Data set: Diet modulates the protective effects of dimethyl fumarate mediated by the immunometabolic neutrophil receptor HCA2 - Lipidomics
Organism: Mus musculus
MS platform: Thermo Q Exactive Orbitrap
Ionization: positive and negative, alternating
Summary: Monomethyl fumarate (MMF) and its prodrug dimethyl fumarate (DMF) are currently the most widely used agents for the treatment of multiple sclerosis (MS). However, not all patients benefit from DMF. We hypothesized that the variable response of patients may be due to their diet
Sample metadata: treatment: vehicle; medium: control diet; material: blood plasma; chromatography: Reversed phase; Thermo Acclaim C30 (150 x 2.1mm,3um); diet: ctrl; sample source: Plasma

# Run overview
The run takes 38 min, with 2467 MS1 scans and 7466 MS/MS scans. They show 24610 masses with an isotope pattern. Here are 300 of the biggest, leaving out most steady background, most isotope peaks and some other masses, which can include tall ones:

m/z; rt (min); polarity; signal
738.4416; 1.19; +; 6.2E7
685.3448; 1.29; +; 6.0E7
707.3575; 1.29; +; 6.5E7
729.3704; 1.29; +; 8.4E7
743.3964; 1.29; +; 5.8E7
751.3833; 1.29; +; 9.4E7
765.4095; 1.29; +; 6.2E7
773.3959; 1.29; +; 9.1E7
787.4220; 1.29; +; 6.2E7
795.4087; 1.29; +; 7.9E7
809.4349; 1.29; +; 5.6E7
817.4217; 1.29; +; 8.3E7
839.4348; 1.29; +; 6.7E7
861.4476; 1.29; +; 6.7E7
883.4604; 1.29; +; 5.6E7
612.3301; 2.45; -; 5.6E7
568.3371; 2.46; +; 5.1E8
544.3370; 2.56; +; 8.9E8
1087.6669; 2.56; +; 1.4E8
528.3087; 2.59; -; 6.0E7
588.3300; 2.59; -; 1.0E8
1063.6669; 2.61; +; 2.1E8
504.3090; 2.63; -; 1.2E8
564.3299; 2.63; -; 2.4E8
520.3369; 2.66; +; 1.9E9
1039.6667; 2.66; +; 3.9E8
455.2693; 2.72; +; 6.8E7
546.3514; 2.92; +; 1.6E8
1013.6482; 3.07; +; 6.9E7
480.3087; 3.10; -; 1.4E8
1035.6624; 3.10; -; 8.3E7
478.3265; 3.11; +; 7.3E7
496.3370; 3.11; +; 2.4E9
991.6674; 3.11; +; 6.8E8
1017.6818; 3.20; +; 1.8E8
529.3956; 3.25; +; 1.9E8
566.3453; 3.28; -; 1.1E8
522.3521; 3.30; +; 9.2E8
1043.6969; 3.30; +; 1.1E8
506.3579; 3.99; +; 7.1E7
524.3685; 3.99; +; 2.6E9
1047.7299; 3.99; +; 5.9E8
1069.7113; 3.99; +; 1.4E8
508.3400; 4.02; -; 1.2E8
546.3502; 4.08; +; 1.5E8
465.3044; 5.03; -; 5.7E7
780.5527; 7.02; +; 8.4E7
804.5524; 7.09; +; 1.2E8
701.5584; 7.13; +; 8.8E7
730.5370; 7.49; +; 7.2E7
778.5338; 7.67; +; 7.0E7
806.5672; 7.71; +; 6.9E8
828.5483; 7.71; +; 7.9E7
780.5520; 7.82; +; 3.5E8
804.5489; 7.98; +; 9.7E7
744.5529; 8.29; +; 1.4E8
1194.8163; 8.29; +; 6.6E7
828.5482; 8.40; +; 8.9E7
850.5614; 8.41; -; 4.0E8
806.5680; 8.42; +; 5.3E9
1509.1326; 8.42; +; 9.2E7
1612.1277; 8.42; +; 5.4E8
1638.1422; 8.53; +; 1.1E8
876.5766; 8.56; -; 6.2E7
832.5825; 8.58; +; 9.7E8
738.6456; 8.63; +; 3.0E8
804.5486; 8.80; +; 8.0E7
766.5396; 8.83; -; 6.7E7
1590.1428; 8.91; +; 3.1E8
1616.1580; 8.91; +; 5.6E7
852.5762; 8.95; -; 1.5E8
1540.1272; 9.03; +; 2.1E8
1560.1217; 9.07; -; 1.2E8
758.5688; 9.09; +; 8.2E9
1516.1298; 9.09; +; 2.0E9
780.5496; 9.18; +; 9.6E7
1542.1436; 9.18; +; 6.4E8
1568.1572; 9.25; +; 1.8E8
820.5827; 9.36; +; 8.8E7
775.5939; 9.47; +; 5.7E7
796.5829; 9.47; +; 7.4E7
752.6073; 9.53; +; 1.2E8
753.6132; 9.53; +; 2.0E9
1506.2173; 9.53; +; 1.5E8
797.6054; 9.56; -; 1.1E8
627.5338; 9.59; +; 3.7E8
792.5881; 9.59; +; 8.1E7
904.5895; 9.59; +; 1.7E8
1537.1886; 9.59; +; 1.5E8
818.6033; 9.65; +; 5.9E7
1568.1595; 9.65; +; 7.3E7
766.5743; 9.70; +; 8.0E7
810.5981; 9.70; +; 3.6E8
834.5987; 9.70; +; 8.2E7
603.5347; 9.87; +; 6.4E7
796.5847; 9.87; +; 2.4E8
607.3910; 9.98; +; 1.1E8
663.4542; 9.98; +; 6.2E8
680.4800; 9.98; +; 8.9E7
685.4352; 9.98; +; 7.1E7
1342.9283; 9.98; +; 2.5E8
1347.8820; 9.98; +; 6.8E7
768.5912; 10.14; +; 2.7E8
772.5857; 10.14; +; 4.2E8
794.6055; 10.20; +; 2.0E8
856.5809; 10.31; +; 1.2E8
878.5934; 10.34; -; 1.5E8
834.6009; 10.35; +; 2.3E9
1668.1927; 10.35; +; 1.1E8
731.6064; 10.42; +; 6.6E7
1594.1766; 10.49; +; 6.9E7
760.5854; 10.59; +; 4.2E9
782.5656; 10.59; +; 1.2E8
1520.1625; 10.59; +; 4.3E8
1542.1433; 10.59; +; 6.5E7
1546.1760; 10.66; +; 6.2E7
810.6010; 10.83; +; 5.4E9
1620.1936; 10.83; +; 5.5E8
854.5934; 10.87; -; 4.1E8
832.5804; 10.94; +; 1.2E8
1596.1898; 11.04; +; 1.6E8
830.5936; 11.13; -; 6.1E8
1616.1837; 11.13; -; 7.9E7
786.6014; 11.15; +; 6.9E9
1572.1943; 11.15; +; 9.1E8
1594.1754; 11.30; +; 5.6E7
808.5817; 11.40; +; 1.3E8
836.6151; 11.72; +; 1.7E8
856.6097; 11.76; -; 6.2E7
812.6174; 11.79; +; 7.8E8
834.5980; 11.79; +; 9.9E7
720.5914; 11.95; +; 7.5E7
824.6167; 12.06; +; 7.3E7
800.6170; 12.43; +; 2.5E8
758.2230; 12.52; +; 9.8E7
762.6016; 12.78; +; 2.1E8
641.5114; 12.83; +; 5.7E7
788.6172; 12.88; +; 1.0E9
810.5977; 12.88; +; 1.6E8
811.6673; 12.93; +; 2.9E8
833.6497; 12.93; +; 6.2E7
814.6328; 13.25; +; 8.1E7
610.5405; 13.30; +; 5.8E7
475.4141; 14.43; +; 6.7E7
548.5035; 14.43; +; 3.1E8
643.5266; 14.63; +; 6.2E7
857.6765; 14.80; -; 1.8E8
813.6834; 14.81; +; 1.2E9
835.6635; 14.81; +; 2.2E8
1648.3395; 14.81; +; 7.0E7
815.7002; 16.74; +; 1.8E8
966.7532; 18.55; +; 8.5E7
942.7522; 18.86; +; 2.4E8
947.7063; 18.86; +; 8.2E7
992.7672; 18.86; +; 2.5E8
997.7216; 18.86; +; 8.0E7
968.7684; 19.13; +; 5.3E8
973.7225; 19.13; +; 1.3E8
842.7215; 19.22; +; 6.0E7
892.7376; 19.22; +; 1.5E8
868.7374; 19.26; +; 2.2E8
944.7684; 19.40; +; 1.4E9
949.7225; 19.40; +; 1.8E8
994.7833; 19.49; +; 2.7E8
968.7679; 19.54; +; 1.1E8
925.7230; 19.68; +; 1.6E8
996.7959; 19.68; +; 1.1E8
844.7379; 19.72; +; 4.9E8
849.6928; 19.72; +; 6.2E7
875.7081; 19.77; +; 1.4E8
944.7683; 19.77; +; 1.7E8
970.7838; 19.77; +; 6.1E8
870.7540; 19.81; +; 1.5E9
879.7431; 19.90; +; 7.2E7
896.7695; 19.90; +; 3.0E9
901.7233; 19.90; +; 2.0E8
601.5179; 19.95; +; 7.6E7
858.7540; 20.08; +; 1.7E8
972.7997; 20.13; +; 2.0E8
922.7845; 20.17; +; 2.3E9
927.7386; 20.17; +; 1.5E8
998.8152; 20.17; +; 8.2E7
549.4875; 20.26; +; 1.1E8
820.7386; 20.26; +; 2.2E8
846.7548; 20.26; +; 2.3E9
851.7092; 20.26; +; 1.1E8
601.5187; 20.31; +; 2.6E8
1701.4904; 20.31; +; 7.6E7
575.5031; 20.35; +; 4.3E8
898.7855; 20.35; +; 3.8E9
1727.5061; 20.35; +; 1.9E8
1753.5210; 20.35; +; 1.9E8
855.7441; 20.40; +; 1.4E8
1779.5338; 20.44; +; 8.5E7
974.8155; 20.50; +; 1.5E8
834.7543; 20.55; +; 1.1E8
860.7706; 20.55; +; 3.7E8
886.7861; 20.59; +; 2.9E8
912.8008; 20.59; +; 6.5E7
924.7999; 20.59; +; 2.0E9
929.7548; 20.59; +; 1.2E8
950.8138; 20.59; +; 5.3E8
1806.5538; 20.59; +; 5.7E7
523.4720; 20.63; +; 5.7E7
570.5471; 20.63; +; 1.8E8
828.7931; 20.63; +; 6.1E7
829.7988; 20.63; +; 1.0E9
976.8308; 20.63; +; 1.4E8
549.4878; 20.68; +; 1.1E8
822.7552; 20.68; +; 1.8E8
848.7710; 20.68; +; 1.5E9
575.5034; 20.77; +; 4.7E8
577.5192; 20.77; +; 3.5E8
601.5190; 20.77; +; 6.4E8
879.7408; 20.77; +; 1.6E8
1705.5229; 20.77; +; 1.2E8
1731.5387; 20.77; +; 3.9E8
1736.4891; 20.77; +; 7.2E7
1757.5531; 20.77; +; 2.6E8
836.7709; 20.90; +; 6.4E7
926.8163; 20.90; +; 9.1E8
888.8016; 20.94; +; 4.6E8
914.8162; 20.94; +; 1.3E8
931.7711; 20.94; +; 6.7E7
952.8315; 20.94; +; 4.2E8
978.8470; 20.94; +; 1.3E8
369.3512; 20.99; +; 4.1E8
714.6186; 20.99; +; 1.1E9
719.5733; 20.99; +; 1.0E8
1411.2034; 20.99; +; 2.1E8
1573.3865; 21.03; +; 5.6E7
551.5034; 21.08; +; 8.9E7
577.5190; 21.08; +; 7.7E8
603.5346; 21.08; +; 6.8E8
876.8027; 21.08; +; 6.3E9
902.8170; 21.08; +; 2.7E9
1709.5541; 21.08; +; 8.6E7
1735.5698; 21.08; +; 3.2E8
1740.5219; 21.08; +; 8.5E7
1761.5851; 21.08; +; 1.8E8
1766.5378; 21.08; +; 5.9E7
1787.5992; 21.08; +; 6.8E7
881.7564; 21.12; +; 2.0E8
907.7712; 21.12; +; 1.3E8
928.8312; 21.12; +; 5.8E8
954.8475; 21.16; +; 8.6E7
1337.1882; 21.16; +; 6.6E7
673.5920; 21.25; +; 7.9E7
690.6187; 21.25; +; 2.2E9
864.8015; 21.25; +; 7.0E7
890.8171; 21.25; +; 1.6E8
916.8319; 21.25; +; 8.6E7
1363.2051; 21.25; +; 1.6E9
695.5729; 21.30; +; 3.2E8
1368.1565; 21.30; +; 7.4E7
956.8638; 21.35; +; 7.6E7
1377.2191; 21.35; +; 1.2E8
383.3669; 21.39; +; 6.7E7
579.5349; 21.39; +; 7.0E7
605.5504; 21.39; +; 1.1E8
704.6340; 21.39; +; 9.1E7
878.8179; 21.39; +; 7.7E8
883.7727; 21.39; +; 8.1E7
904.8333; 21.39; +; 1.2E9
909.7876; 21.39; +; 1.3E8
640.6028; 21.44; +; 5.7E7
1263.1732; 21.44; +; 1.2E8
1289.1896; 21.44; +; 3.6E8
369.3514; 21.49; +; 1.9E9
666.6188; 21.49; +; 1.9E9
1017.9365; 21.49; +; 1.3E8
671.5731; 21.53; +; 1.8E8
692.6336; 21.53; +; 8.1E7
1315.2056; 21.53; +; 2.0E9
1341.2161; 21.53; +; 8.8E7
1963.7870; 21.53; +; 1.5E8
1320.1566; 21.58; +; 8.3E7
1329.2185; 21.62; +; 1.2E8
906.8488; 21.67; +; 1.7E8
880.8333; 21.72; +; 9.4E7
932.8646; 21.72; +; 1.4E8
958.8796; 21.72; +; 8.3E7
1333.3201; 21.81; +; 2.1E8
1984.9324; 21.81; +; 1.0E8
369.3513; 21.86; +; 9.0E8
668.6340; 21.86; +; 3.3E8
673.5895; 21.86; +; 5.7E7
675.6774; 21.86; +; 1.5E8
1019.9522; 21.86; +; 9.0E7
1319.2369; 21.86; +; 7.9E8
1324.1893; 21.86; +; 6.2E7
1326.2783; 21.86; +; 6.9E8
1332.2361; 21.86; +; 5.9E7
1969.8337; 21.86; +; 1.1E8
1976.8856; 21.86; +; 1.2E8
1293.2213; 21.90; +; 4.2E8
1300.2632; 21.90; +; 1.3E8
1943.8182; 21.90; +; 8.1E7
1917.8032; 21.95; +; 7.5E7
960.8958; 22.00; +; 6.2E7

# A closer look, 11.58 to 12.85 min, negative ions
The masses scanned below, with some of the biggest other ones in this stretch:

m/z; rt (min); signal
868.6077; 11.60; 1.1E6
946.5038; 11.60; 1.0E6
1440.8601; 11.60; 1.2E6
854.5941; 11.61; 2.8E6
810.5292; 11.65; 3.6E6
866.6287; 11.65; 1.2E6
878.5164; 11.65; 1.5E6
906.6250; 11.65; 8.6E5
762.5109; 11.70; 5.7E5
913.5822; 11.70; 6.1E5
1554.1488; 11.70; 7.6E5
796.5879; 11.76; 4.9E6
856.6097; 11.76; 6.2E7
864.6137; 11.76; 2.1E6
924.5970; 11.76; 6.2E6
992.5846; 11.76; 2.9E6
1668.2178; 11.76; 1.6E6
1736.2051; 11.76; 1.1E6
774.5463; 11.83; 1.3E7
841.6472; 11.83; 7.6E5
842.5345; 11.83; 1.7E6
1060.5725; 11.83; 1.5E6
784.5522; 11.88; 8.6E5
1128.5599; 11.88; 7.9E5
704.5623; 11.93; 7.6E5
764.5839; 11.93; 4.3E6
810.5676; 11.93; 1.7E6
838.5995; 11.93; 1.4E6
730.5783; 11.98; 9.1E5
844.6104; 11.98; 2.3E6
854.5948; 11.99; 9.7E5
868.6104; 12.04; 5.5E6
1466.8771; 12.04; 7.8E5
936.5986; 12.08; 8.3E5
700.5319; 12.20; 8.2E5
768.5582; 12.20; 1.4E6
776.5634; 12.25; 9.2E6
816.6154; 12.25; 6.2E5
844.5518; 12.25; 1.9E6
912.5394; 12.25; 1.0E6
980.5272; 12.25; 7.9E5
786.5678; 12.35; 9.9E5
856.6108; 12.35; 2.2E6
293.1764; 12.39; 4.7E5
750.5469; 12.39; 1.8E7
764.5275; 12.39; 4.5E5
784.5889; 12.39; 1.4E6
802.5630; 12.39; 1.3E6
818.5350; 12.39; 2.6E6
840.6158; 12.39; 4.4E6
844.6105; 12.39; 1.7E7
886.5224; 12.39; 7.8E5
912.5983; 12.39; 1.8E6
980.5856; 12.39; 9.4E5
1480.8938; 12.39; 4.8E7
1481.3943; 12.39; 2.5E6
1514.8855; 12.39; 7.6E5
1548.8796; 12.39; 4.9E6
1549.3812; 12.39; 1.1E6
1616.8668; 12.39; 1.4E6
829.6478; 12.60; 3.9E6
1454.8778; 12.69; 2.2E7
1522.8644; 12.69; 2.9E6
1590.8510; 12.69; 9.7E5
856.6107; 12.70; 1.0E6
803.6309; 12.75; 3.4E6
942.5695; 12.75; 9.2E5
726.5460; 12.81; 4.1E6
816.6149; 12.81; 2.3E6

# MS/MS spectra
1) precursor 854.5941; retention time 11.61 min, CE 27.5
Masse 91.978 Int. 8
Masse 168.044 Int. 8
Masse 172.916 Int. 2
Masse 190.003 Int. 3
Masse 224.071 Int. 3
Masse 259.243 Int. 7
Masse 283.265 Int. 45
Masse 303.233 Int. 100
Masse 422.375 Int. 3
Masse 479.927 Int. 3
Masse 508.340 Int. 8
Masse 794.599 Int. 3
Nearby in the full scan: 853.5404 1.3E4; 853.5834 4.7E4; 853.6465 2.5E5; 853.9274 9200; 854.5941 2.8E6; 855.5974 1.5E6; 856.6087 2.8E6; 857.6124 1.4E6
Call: [M+HCOO]- of PC 38:4, C46H84NO8P. Confidence 0.98.
Peak formulas, by exact mass:
- m/z 168.044 C4H11NO4P-
- m/z 259.243 C19H31-
- m/z 283.265 C18H35O2-
- m/z 303.233 C20H31O2-
- m/z 508.340 C25H51NO7P-

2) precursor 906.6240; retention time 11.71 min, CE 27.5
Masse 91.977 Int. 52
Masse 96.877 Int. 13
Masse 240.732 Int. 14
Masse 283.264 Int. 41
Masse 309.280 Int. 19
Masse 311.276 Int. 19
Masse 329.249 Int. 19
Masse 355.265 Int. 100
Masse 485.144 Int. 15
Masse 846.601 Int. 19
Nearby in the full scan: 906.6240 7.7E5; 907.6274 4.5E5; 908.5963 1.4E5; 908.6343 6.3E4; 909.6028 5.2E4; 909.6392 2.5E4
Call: [M+HCOO]- of PC 42:6, C50H88NO8P (rule-based lipid annotation).
Peak formulas, by exact mass:
- m/z 283.264 C18H35O2-
- m/z 309.280 C20H37O2-
- m/z 311.276 C23H35-
- m/z 329.249 C22H33O2-
- m/z 846.601 C49H85NO8P-

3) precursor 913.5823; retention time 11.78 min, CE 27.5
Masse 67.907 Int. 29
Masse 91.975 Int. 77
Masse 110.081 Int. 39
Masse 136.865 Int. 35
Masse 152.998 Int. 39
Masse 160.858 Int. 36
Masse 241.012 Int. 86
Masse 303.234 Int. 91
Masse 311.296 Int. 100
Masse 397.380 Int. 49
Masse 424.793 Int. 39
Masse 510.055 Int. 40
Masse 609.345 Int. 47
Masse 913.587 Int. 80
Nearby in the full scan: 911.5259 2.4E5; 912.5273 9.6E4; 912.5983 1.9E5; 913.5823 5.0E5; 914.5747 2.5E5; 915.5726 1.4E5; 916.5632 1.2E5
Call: PI 20:0_20:4, C49H87O13P, [M-H]-; phosphatidylinositol by its class-specific fragments.
Peak formulas, by exact mass:
- m/z 241.012 C6H10O8P-
- m/z 303.234 C20H31O2-
- m/z 311.296 C20H39O2-
- m/z 609.345 C29H54O11P-
- m/z 913.587 C49H86O13P- precursor

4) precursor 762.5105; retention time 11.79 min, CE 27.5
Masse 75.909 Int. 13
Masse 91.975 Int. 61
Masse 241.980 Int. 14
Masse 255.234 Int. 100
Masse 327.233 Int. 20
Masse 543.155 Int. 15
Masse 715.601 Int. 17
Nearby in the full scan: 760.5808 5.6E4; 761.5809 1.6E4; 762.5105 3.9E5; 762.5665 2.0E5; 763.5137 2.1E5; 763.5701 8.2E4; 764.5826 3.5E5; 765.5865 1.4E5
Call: Tentatively the lipid PE 38:6 (C43H74NO8P, [M-H]-). Confidence 0.51.
Peak formulas, by exact mass:
- m/z 255.234 C16H31O2-

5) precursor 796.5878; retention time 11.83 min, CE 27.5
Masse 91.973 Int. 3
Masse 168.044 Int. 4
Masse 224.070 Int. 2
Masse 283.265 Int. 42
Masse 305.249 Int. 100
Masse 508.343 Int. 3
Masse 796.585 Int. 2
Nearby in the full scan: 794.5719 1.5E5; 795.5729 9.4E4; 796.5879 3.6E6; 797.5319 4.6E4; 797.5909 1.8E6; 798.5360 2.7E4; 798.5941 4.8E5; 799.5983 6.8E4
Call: Likely formula C45H84NO8P ([M-H]-, ion C45H83NO8P-). Confidence 1.00. Class: Glycerophospholipids.
Peak formulas, by exact mass:
- m/z 168.044 C4H11NO4P-
- m/z 283.265 C18H35O2-
- m/z 305.249 C20H33O2-
- m/z 796.585 C45H83NO8P- precursor
Candidates for C45H84NO8P [M-H]-, with the chance of each:
- CCCCCCCCC=CCC=CCC=CCCCC(=O)OC(COC(=O)CCCCCCCCCCCCCCCCC)COP(=O)(O)OCCN(C)C: 0.22
- CCCCCCCCC=CCC=CCC=CCCCC(=O)OCC(COP(=O)(O)OCCN(C)C)OC(=O)CCCCCCCCCCCCCCCCC: 0.06
- not listed: 0.72

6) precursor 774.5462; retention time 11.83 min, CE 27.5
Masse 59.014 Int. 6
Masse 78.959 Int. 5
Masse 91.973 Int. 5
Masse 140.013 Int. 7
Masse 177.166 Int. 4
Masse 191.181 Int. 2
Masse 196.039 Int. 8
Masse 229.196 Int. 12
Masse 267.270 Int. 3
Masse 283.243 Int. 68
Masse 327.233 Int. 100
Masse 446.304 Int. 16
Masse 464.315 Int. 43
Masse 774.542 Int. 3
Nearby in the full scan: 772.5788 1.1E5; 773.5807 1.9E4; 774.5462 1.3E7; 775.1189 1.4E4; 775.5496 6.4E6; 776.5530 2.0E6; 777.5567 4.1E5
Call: Ion formula C45H77NO7P-; adduct and structure open. Confidence 1.00. Class: Glycerophospholipids.
Peak formulas, by exact mass:
- m/z 59.014 C2H3O2-
- m/z 78.959 O3P-
- m/z 140.013 C2H7NO4P-
- m/z 196.039 C5H11NO5P-
- m/z 229.196 C17H25-
- m/z 283.243 C21H31-
- m/z 446.304 C23H45NO5P-
- m/z 464.315 C23H47NO6P-
- m/z 774.542 C45H77NO7P- precursor

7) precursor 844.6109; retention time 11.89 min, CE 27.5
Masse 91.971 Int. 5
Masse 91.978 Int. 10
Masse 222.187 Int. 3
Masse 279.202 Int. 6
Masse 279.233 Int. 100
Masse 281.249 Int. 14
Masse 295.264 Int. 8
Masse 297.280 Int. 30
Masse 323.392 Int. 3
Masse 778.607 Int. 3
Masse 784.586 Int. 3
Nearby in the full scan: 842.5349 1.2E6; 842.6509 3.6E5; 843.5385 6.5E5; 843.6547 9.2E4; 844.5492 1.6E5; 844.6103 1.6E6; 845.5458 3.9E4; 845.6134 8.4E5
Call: phosphatidylcholine; PC 18:2_19:0; C45H86NO8P; [M+HCOO]-. Double-bond positions are not determined.
Peak formulas, by exact mass:
- m/z 279.233 C18H31O2-
- m/z 281.249 C18H33O2-
- m/z 295.264 C19H35O2-
- m/z 297.280 C19H37O2-

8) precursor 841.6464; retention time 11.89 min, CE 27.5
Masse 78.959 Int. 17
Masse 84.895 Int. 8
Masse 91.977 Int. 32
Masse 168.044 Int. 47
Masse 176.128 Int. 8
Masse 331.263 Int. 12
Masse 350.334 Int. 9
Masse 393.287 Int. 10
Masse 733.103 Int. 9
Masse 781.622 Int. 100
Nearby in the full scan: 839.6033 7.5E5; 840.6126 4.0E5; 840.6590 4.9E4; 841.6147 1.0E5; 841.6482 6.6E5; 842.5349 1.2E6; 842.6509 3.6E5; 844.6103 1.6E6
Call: Ion formula C47H90N2O8P-; adduct and structure open. Confidence 0.90. Class: Sphingolipids.
Peak formulas, by exact mass:
- m/z 78.959 O3P-
- m/z 168.044 C4H11NO4P-
- m/z 781.622 C45H86N2O6P-

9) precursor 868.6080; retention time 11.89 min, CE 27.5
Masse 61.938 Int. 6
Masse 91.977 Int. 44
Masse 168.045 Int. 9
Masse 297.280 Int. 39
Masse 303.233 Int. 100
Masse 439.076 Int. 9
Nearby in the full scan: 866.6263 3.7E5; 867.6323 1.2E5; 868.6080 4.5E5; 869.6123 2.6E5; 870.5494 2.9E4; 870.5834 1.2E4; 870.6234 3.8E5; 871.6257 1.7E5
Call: Ion formula C48H87NO10P-; adduct and structure open. Confidence 1.00.
Peak formulas, by exact mass:
- m/z 297.280 C19H37O2-
- m/z 303.233 C20H31O2-

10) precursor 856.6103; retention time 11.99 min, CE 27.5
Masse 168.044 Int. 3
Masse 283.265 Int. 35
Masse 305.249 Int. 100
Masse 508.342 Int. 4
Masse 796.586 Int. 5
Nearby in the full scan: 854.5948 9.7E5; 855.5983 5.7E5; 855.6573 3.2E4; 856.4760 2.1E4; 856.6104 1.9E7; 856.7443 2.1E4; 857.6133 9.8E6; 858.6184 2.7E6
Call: Level 3: PC 18:0_20:3 | C46H86NO8P | [M+HCOO]-.
Peak formulas, by exact mass:
- m/z 283.265 C18H35O2-
- m/z 305.249 C20H33O2-
- m/z 508.342 C25H51NO7P-
- m/z 796.586 C45H83NO8P-

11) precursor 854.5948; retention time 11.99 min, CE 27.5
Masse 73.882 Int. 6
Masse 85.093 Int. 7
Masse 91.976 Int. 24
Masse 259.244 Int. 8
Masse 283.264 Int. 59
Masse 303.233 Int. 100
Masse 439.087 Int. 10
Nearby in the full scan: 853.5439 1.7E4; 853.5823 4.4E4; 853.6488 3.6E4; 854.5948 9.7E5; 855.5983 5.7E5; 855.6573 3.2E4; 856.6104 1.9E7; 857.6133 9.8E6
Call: Ion formula C47H85NO10P-; adduct and structure open. Confidence 1.00. Class: Glycerophospholipids.
Peak formulas, by exact mass:
- m/z 259.244 C19H31-
- m/z 283.264 C18H35O2-
- m/z 303.233 C20H31O2-

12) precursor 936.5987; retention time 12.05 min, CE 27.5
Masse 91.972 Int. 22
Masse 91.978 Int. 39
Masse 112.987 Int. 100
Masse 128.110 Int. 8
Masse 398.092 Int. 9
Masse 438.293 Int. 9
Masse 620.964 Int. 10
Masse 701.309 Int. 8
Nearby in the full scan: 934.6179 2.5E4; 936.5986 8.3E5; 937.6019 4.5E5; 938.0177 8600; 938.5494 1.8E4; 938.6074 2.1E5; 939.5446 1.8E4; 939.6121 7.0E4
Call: Ion formula C49H88NNaO12P-; adduct and structure open. Another ion of the same compound would help confirm this. Confidence 0.90.
Peak formulas, by exact mass:
- m/z 112.987 C2H2NaO4-

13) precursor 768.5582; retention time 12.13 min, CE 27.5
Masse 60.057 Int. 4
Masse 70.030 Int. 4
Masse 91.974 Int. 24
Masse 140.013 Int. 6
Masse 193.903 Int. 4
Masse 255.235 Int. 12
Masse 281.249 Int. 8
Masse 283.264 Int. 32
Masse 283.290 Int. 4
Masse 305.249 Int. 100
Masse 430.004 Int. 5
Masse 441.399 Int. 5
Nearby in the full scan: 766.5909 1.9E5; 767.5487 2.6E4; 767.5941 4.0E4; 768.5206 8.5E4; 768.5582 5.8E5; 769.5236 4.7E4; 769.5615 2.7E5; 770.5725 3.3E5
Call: [M-H]- of PE 18:0_20:3, C43H80NO8P (rule-based lipid annotation). Double-bond positions are not determined.
Peak formulas, by exact mass:
- m/z 140.013 C2H7NO4P-
- m/z 255.235 C16H31O2-
- m/z 281.249 C18H33O2-
- m/z 283.264 C18H35O2-
- m/z 305.249 C20H33O2-

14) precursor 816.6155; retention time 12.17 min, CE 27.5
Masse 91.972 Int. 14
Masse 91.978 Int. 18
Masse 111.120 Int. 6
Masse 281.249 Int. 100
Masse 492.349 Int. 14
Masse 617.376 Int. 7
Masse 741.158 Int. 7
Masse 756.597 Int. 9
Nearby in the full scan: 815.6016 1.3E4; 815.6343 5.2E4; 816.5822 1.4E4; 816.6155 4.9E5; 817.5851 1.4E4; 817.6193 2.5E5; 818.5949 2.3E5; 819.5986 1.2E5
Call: Likely formula C44H86NO7P ([M+HCOO]-, ion C45H87NO9P-). Confidence 0.94. Class: Glycerophospholipids.
Peak formulas, by exact mass:
- m/z 281.249 C18H33O2-
- m/z 492.349 C25H51NO6P-
- m/z 756.597 C43H83NO7P-

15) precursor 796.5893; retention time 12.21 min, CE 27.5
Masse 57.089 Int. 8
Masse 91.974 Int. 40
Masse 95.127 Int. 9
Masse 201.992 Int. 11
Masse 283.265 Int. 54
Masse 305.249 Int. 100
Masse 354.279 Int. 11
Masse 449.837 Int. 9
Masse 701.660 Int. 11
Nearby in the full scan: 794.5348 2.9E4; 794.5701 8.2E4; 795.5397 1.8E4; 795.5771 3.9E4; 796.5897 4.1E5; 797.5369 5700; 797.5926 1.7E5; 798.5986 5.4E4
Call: Likely formula C45H84NO8P ([M-H]-, ion C45H83NO8P-). Confidence 0.95. Class: Glycerophospholipids.
Peak formulas, by exact mass:
- m/z 201.992 C6H5NO5P-
- m/z 283.265 C18H35O2-
- m/z 305.249 C20H33O2-
Candidates for C45H84NO8P [M-H]-, with the chance of each:
- CCCCCCCCC=CCC=CCC=CCCCC(=O)OC(COC(=O)CCCCCCCCCCCCCCCCC)COP(=O)(O)OCCN(C)C: 0.22
- CCCCCCCCC=CCC=CCC=CCCCC(=O)OCC(COP(=O)(O)OCCN(C)C)OC(=O)CCCCCCCCCCCCCCCCC: 0.06
- not listed: 0.72

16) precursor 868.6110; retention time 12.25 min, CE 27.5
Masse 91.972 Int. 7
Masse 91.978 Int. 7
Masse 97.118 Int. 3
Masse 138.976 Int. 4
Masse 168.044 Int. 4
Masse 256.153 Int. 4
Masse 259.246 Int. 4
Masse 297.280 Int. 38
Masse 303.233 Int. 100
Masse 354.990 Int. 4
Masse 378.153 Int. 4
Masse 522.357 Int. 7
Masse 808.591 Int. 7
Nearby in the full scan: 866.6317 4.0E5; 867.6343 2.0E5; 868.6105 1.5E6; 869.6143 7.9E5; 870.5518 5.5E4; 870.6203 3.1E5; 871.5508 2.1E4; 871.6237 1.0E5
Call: phosphatidylcholine; PC 19:0_20:4; C47H86NO8P; [M+HCOO]-.
Peak formulas, by exact mass:
- m/z 259.246 C19H31-
- m/z 297.280 C19H37O2-
- m/z 303.233 C20H31O2-
- m/z 522.357 C26H53NO7P-
- m/z 808.591 C46H83NO8P-

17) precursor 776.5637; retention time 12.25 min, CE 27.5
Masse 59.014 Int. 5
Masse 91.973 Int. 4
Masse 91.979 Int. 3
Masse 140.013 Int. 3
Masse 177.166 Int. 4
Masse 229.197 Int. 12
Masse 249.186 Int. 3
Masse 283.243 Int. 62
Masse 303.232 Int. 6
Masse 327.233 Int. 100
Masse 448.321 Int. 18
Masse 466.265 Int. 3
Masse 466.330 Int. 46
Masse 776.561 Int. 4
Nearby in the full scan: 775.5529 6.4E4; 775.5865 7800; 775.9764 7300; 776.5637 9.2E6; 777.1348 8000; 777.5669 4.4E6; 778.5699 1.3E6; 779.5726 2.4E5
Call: Ion formula C45H79NO7P-; adduct and structure open. Confidence 1.00. Class: Glycerophospholipids.
Peak formulas, by exact mass:
- m/z 59.014 C2H3O2-
- m/z 229.197 C17H25-
- m/z 283.243 C21H31-
- m/z 303.232 C20H31O2-
- m/z 448.321 C23H47NO5P-
- m/z 466.330 C23H49NO6P-
- m/z 776.561 C45H79NO7P- precursor

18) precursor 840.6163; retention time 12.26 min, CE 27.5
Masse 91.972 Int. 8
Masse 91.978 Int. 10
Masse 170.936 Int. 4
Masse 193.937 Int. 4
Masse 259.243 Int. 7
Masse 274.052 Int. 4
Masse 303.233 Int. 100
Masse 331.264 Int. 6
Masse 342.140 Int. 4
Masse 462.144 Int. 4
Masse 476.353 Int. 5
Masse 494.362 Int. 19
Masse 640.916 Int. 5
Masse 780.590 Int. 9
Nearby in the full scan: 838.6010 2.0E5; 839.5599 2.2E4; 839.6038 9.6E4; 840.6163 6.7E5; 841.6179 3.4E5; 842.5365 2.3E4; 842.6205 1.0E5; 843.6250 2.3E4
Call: Likely formula C46H86NO7P ([M+HCOO]-, ion C47H87NO9P-). Confidence 0.95. Class: Glycerophospholipids.
Peak formulas, by exact mass:
- m/z 259.243 C19H31-
- m/z 303.233 C20H31O2-
- m/z 331.264 C22H35O2-
- m/z 476.353 C25H51NO5P-
- m/z 494.362 C25H53NO6P-
- m/z 780.590 C45H83NO7P-

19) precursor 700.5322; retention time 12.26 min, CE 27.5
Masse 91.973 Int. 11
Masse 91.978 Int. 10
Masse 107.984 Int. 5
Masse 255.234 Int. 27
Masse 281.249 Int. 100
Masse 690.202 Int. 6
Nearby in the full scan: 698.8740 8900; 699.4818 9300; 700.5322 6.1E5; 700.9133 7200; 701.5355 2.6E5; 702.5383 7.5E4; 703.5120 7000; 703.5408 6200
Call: Likely formula C39H76NO7P ([M-H]-, ion C39H75NO7P-). Confidence 0.96. Class: Glycerophospholipids.
Peak formulas, by exact mass:
- m/z 255.234 C16H31O2-
- m/z 281.249 C18H33O2-

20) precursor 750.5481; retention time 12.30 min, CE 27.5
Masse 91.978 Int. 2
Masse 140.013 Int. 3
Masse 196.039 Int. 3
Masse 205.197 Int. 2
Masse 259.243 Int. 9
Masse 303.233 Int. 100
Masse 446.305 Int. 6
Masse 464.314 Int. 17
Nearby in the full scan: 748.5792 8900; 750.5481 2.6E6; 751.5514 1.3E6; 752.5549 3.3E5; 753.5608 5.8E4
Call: Likely formula C43H78NO7P ([M-H]-, ion C43H77NO7P-). Confidence 1.00.
Peak formulas, by exact mass:
- m/z 259.243 C19H31-
- m/z 303.233 C20H31O2-
- m/z 446.305 C23H45NO5P-
- m/z 464.314 C23H47NO6P-

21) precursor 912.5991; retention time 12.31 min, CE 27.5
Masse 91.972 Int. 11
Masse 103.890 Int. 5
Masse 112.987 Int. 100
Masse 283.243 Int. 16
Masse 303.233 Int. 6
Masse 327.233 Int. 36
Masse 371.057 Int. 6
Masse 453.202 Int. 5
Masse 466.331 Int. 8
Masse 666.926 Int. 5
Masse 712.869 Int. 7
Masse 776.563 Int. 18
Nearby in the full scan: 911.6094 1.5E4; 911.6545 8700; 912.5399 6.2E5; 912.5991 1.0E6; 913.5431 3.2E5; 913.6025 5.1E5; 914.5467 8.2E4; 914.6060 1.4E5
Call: Ion formula C47H88NNaO12P-; adduct and structure open. Another ion of the same compound would help confirm this. Confidence 0.95.
Peak formulas, by exact mass:
- m/z 112.987 C4HO4-

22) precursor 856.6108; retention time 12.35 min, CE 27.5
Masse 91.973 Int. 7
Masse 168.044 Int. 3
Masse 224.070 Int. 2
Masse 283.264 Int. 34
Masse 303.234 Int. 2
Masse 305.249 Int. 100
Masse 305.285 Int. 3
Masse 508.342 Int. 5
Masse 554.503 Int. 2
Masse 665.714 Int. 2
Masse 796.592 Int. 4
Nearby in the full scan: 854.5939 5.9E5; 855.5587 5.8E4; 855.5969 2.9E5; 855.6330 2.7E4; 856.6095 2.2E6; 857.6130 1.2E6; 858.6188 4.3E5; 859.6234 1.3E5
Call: Lipid: PC 18:0_20:3 (C46H86NO8P, [M+HCOO]-).
Peak formulas, by exact mass:
- m/z 283.264 C18H35O2-
- m/z 305.249 C20H33O2-
- m/z 508.342 C25H51NO7P-
- m/z 796.592 C45H83NO8P-

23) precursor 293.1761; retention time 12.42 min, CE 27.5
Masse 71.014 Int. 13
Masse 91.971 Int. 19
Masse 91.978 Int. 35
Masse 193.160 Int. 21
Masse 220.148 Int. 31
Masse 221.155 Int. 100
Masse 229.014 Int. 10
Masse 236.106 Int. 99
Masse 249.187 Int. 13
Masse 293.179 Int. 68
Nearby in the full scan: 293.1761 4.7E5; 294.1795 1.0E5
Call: Likely formula C17H26O4 ([M-H]-, ion C17H25O4-). Confidence 0.95.
Peak formulas, by exact mass:
- m/z 71.014 C3H3O2-
- m/z 193.160 C13H21O-
- m/z 220.148 C14H20O2-•
- m/z 221.155 C14H21O2-
- m/z 236.106 C13H16O4-•
- m/z 249.187 C16H25O2-
- m/z 293.179 C17H25O4- precursor
Candidates for C17H26O4 [M-H]-, with the chance of each:
- CC(C)(C)C1=CC(O)(CCC(=O)O)C=C(C(C)(C)C)C1=O: 0.18
- CCOC(=O)C1=CC(O)(C(C)(C)C)C(=O)C(C(C)(C)C)=C1: 0.04
- (3,5-ditert-butyl-4-hydroxyphenyl) 3-hydroxypropanoate, CC(C)(C)c1cc(OC(=O)CCO)cc(C(C)(C)C)c1O: 0.04
- not listed: 0.74

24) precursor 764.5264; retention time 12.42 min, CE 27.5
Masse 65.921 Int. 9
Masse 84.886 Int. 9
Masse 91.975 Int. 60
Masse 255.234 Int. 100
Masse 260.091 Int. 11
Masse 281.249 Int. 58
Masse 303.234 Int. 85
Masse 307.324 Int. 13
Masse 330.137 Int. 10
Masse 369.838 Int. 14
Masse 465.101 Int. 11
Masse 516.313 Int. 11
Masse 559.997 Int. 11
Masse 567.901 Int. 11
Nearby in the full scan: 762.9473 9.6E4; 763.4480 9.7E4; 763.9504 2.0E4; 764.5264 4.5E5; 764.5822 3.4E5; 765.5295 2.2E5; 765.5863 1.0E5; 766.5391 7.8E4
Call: Likely formula C43H76NO8P ([M-H]-, ion C43H75NO8P-). Confidence 0.96. Class: Glycerophospholipids.
Peak formulas, by exact mass:
- m/z 255.234 C16H31O2-
- m/z 260.091 C7H19NO7P-
- m/z 281.249 C18H33O2-
- m/z 303.234 C20H31O2-
- m/z 330.137 C18H20NO5-
- m/z 516.313 C26H47NO7P-

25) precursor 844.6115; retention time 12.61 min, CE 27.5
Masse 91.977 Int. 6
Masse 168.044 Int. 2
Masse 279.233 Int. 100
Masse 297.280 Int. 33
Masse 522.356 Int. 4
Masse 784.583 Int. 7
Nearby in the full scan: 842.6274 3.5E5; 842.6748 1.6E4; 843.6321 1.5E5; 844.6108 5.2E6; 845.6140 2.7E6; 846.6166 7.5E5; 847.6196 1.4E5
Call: phosphatidylcholine; PC 18:2_19:0; C45H86NO8P; [M+HCOO]-.
Peak formulas, by exact mass:
- m/z 279.233 C18H31O2-
- m/z 297.280 C19H37O2-
- m/z 784.583 C44H83NO8P-

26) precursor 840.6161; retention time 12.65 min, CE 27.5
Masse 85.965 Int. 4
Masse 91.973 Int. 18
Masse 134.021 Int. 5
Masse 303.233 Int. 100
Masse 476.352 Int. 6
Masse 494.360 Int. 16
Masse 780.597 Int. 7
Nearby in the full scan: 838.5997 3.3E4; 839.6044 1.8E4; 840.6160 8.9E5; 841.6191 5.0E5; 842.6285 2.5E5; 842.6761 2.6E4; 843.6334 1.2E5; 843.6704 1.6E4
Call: Likely formula C46H86NO7P ([M+HCOO]-, ion C47H87NO9P-). Confidence 0.96. Class: Glycerophospholipids.
Peak formulas, by exact mass:
- m/z 303.233 C20H31O2-
- m/z 476.352 C25H51NO5P-
- m/z 494.360 C25H53NO6P-
- m/z 780.597 C45H83NO7P-

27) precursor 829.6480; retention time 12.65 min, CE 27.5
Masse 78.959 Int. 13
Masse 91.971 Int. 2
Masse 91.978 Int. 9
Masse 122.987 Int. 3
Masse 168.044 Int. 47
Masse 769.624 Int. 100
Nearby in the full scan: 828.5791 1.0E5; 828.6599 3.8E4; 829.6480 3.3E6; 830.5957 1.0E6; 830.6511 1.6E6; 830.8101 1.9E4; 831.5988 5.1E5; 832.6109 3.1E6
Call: Lipid: SM 40:2;O2 (C45H89N2O6P, [M+HCOO]-). Sum composition; the individual chains are not resolved.
Peak formulas, by exact mass:
- m/z 78.959 O3P-
- m/z 168.044 C4H11NO4P-
- m/z 769.624 C44H86N2O6P-

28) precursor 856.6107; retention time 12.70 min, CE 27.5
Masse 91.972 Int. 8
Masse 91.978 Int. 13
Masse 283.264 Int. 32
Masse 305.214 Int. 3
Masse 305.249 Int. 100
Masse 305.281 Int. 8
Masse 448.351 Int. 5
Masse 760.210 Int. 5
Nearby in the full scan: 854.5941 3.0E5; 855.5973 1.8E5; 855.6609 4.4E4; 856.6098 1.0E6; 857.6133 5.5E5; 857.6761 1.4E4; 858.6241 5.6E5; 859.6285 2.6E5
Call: Ion formula C47H87NO10P-; adduct and structure open. Confidence 0.99.
Peak formulas, by exact mass:
- m/z 283.264 C18H35O2-
- m/z 305.249 C20H33O2-

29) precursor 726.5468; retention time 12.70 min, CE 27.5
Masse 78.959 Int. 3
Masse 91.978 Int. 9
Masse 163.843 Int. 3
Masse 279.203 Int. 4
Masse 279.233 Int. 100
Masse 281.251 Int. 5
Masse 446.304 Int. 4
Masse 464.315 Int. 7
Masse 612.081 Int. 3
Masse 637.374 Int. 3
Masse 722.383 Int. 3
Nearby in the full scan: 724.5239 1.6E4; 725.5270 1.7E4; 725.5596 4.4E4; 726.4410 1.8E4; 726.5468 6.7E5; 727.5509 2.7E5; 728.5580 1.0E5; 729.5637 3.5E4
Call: Likely formula C41H78NO7P ([M-H]-, ion C41H77NO7P-). Confidence 0.98. Class: Glycerophospholipids.
Peak formulas, by exact mass:
- m/z 279.233 C18H31O2-
- m/z 281.251 C18H33O2-
- m/z 446.304 C23H45NO5P-
- m/z 464.315 C23H47NO6P-

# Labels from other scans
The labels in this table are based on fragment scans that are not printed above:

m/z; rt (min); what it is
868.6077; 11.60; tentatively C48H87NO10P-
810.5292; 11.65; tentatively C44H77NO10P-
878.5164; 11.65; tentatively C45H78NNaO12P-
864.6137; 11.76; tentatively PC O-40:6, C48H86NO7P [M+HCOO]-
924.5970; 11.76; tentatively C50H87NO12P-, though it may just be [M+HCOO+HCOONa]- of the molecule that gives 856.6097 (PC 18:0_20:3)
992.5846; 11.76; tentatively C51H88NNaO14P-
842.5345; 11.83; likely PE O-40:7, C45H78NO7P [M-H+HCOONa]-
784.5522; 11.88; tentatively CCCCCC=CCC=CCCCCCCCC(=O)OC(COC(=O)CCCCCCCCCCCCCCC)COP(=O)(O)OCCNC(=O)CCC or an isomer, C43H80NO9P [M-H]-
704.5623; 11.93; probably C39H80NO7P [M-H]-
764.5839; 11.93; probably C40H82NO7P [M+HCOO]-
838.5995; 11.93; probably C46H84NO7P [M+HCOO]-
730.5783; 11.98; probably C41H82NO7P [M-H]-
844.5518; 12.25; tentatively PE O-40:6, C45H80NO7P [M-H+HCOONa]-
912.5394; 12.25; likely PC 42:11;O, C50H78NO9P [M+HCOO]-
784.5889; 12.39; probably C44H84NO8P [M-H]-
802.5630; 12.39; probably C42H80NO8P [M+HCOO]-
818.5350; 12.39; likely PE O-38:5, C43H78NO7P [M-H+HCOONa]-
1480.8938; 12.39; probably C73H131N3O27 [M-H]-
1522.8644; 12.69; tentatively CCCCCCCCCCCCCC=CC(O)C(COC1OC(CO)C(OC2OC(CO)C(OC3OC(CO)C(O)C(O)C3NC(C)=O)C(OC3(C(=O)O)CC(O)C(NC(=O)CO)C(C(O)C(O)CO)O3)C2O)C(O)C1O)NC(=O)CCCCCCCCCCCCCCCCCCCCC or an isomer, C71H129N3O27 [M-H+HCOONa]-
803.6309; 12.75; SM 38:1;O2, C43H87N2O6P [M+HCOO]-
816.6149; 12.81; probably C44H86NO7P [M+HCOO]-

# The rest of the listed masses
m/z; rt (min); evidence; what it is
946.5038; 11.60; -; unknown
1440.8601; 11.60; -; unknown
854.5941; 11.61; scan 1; PC 38:4, C46H84NO8P [M+HCOO]-
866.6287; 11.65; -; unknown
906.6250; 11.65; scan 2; PC 42:6, C50H88NO8P [M+HCOO]-
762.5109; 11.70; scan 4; tentatively PE 38:6, C43H74NO8P [M-H]-
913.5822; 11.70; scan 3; PI 20:0_20:4, C49H87O13P [M-H]-
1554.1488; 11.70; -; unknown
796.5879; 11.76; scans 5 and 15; probably C45H84NO8P [M-H]-
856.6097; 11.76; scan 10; PC 18:0_20:3, C46H86NO8P [M+HCOO]-
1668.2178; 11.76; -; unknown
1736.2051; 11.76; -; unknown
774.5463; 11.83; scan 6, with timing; probably [M-H]- of the molecule that gives 842.5345 (likely PE O-40:7)
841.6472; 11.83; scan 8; C47H90N2O8P-
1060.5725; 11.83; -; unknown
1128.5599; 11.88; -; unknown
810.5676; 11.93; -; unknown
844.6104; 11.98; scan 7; PC 18:2_19:0, C45H86NO8P [M+HCOO]-
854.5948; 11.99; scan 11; C47H85NO10P-
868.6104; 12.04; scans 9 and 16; PC 19:0_20:4, C47H86NO8P [M+HCOO]-
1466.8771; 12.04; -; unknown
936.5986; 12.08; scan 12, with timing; probably [M+HCOO+HCOONa]- of the molecule that gives 868.6104 (PC 19:0_20:4)
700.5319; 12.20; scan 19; probably C39H76NO7P [M-H]-
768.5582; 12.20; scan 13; PE 18:0_20:3, C43H80NO8P [M-H]-
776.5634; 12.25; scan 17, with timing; probably [M-H]- of the molecule that gives 844.5518 (tentatively PE O-40:6)
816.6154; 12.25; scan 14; probably C44H86NO7P [M+HCOO]-
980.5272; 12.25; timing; probably [M+HCOO+HCOONa]- of the molecule that gives 912.5394 (likely PC 42:11;O)
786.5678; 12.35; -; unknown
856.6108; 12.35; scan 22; PC 18:0_20:3, C46H86NO8P [M+HCOO]-
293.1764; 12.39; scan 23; probably C17H26O4 [M-H]-
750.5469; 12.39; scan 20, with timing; probably [M-H]- of the molecule that gives 818.5350 (likely PE O-38:5)
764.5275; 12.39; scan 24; probably C43H76NO8P [M-H]-
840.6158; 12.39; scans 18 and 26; probably C46H86NO7P [M+HCOO]-
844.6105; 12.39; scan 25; PC 18:2_19:0, C45H86NO8P [M+HCOO]-
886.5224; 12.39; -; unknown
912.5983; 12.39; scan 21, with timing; probably [M+HCOO+HCOONa]- of the molecule that gives 844.6105 (PC 18:2_19:0)
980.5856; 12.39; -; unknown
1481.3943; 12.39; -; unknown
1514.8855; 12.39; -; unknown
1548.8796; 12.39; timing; probably [M-H+HCOONa]- of the molecule that gives 1480.8938 (C73H131N3O27)
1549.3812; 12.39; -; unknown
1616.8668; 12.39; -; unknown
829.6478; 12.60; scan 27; SM 40:2;O2, C45H89N2O6P [M+HCOO]-
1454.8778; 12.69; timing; probably [M-H]- of the molecule that gives 1522.8644 (C71H129N3O27)
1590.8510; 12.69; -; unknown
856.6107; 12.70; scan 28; C47H87NO10P-
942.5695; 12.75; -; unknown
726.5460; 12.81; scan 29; probably C41H78NO7P [M-H]-

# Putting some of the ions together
- At 11.83 min, 2 masses probably come from one molecule, likely PE O-40:7 (C45H78NO7P): 842.5345 [M-H+HCOONa]- and 774.5463 [M-H]-.
- At 12.04 min, 2 masses probably come from one molecule, PC 19:0_20:4 (C47H86NO8P): 868.6104 [M+HCOO]- and 936.5986 [M+HCOO+HCOONa]-.
- At 12.25 min, 2 masses probably come from one molecule, likely PC 42:11;O (C50H78NO9P): 912.5394 [M+HCOO]- and 980.5272 [M+HCOO+HCOONa]-.
- At 12.25 min, 2 masses probably come from one molecule, tentatively PE O-40:6 (C45H80NO7P): 844.5518 [M-H+HCOONa]- and 776.5634 [M-H]-.
- At 12.39 min, 2 masses probably come from one molecule, PC 18:2_19:0 (C45H86NO8P): 844.6105 [M+HCOO]- and 912.5983 [M+HCOO+HCOONa]-.
- At 12.39 min, 2 masses probably come from one molecule, likely PE O-38:5 (C43H78NO7P): 818.5350 [M-H+HCOONa]- and 750.5469 [M-H]-.
- At 12.39 min, 2 masses probably come from one molecule, C73H131N3O27: 1480.8938 [M-H]- and 1548.8796 [M-H+HCOONa]-.
- At 12.69 min, 2 masses probably come from one molecule, tentatively CCCCCCCCCCCCCC=CC(O)C(COC1OC(CO)C(OC2OC(CO)C(OC3OC(CO)C(O)C(O)C3NC(C)=O)C(OC3(C(=O)O)CC(O)C(NC(=O)CO)C(C(O)C(O)CO)O3)C2O)C(O)C1O)NC(=O)CCCCCCCCCCCCCCCCCCCCC or an isomer (C71H129N3O27): 1522.8644 [M-H+HCOONa]- and 1454.8778 [M-H]-.